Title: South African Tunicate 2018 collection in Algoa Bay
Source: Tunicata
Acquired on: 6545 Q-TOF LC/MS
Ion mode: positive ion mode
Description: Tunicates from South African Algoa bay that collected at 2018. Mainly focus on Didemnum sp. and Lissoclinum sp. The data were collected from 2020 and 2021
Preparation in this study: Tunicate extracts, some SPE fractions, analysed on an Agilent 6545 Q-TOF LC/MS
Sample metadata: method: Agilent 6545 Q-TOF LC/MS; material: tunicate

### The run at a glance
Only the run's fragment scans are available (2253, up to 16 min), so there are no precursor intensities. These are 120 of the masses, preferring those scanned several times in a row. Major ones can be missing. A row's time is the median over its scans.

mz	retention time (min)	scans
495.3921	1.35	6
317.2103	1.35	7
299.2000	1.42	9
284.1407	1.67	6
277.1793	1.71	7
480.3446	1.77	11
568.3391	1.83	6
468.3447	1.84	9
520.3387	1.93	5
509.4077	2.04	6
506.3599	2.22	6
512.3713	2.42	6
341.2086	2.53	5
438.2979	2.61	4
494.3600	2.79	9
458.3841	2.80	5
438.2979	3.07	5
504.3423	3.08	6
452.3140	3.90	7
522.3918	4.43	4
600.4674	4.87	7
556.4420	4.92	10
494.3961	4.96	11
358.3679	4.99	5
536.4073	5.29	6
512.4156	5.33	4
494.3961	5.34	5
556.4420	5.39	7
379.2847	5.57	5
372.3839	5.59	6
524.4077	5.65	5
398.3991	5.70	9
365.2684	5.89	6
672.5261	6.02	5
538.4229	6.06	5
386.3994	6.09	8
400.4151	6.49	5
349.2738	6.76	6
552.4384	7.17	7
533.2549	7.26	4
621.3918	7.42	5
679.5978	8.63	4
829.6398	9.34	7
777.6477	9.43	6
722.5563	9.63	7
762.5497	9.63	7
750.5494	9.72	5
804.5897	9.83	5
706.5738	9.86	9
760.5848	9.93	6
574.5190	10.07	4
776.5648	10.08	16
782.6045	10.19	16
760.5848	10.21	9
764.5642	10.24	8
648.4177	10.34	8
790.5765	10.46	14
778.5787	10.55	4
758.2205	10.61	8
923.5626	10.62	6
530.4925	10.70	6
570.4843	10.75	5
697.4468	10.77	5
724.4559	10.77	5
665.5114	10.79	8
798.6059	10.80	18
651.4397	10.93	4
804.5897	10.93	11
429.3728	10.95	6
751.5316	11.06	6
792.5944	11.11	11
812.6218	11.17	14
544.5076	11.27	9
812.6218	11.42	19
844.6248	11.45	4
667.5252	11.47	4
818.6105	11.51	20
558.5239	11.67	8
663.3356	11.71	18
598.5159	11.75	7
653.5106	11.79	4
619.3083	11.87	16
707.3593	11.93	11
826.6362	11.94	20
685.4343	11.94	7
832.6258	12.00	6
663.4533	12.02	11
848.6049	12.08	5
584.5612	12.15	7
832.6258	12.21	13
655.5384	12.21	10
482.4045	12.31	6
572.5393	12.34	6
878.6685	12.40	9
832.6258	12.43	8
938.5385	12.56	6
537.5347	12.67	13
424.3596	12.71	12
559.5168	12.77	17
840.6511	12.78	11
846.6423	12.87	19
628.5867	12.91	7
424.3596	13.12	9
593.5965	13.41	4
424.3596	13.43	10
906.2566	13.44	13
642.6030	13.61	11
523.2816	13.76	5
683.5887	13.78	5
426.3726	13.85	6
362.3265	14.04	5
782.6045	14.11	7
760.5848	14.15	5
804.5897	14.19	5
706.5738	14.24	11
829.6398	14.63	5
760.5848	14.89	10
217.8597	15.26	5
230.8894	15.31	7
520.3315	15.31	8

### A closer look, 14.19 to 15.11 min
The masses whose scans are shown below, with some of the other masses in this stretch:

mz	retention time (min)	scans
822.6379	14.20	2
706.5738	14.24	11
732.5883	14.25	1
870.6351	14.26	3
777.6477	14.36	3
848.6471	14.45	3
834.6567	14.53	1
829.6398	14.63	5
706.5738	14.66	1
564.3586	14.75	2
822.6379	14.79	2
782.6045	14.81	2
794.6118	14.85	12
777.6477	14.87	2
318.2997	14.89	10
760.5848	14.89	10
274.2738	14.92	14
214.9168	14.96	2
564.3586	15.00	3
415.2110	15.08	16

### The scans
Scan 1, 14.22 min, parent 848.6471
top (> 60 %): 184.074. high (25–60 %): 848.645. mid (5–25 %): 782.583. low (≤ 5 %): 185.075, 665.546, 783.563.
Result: C50H91NO7P+; most likely C50H90NO7P as [M+H]+. No structure assigned. Estimated probability 0.79.
Peak assignments: 184.074 C5H15NO4P+; 782.583 C48H81NO5P+; 848.645 C50H91NO7P+ precursor

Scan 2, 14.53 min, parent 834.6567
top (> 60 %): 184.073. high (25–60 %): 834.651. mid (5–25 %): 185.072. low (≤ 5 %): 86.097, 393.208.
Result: Probably PS O-40:0, C46H92NO9P, as [M+H]+. Estimated probability 0.79.
Peak assignments: 184.073 C5H15NO4P+; 834.651 C46H93NO9P+ precursor

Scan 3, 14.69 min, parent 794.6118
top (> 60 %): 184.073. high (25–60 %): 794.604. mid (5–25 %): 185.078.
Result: C46H85NO7P+; most likely C46H84NO7P as [M+H]+. No structure assigned. Estimated probability 0.84. Likely class: Glycerophospholipids.
Peak assignments: 184.073 C5H15NO4P+; 794.604 C46H85NO7P+ precursor

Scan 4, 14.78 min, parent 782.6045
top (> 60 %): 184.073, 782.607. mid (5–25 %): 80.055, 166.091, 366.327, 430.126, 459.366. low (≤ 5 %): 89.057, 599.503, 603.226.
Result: Tentative composition C45H85NO7P+. Estimated probability 0.75. Likely class: Glycerophospholipids.
Peak assignments: 184.073 C5H15NO4P+; 599.503 C39H67O4+; 782.607 C45H85NO7P+ precursor

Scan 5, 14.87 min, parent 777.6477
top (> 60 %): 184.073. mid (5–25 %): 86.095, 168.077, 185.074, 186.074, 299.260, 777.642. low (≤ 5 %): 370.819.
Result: A weak lead: PC O-35:1, C43H86NO7P, [M+NH4]+. Estimated probability 0.70.
Peak assignments: 168.077 C5H15NO3P+; 184.073 C5H15NO4P+; 777.642 C43H90N2O7P+ precursor

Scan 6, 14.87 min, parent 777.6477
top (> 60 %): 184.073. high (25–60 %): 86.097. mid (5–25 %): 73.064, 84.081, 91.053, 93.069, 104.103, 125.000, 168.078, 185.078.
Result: A weak lead: PC O-35:1, C43H86NO7P, [M+NH4]+. Estimated probability 0.66.
Peak assignments: 73.064 C4H9O+; 84.081 C5H10N+; 86.097 C5H12N+; 91.053 C7H7+; 93.069 C7H9+; 125.000 C2H6O4P+; 168.078 C5H15NO3P+; 184.073 C5H15NO4P+

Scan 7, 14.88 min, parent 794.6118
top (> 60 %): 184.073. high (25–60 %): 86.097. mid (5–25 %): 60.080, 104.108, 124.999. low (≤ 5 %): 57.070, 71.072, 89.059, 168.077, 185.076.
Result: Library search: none. No confident formula. By mass alone: 86.097 C5H12N+, 60.080 C3H10N+.

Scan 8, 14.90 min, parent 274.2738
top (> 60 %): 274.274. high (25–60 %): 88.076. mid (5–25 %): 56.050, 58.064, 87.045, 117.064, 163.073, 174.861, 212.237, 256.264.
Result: The ion is C16H36NO2+. Estimated probability 0.99.
Peak assignments: 56.050 C3H6N+; 88.076 C4H10NO+; 212.237 C14H30N+ (loss of C2H6O2); 256.264 C16H34NO+ (loss of H2O); 274.274 C16H36NO2+ precursor

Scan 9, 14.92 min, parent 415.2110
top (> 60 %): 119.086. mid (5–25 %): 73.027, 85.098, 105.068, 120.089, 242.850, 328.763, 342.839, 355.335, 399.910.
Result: Tentative composition C24H31O6+. Estimated probability 0.89.
Peak assignments: 119.086 C9H11+

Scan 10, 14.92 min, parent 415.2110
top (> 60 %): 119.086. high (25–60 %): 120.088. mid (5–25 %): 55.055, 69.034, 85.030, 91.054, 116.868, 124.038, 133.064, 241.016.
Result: C24H31O6+; most likely C24H30O6 as [M+H]+. No structure assigned. Estimated probability 0.81.
Peak assignments: 55.055 C4H7+; 69.034 C4H5O+; 91.054 C7H7+; 119.086 C9H11+; 133.064 C9H9O+

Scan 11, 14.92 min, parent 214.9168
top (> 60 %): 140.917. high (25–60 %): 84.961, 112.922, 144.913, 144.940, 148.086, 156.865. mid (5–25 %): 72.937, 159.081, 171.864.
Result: Reads as inorganic or metal-containing ion. Estimated probability 0.65.

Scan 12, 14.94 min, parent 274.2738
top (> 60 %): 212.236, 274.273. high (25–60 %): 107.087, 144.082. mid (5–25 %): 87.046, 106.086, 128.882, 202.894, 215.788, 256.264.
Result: The ion is C16H36NO2+.

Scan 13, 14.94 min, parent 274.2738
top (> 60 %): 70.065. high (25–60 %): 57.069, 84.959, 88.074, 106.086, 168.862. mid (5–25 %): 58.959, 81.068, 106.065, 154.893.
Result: C16H36NO2+; most likely C16H35NO2 as [M+H]+. No structure assigned.

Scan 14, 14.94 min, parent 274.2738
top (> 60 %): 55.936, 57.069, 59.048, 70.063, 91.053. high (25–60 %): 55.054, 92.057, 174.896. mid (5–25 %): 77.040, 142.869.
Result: The ion is C16H36NO2+.

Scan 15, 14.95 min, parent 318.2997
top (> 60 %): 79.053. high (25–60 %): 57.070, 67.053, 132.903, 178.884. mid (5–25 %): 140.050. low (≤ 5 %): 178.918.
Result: Tentative composition C18H40NO3+. Estimated probability 0.75.
Peak assignments: 57.070 C4H9+; 67.053 C5H7+; 79.053 C6H7+

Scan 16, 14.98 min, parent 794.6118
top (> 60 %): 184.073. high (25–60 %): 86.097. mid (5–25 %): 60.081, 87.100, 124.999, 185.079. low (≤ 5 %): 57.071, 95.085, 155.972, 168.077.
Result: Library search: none. No confident formula. By mass alone: 86.097 C5H12N+, 60.081 C3H10N+.

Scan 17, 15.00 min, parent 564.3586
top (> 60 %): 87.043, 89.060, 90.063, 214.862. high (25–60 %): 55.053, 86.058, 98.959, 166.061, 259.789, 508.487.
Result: Tentative composition C24H54NO13+. Some main peaks are unassigned, so the spectrum may be mixed.

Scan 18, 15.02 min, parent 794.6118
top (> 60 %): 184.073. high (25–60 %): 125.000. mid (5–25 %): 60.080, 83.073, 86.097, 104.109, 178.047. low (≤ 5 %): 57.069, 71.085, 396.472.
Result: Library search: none. No confident formula. By mass alone: 86.097 C5H12N+, 60.080 C3H10N+.

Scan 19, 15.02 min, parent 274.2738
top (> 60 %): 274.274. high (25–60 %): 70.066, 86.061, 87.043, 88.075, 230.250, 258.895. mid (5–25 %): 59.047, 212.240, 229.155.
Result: The ion is C16H36NO2+.

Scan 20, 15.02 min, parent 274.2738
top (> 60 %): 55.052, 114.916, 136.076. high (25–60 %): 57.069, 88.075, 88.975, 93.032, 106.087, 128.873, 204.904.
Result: Tentative composition C16H36NO2+. Some main peaks are unassigned, so the spectrum may be mixed.

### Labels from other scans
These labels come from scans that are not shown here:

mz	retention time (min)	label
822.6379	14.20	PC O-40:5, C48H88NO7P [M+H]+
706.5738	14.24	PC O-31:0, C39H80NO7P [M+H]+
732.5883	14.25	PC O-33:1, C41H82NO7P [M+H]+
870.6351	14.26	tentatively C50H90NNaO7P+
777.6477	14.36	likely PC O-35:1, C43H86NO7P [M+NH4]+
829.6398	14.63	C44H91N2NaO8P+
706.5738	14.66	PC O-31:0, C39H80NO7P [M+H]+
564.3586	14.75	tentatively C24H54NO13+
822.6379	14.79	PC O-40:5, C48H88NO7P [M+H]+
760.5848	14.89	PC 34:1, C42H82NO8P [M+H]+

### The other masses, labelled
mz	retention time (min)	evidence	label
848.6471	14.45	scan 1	probably C50H90NO7P [M+H]+
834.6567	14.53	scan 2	likely PS O-40:0, C46H92NO9P [M+H]+
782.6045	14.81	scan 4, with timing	tentatively C45H85NO7P+, though it may just be [M+Na]+ of the molecule that gives 777.6477 (tentatively PC O-35:1)
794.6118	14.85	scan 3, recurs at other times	probably C46H84NO7P [M+H]+ (perhaps background, or a peak's tail)
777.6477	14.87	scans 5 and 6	tentatively PC O-35:1, C43H86NO7P [M+NH4]+
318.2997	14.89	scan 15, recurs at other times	tentatively C18H40NO3+ (perhaps background, or a peak's tail)
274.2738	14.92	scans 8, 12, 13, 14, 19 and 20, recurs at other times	probably C16H35NO2 [M+H]+ (perhaps background, or a peak's tail)
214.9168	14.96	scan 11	probably an inorganic or metal-containing ion
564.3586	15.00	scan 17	tentatively C24H54NO13+ (the spectrum may be mixed)
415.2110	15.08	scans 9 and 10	probably C24H30O6 [M+H]+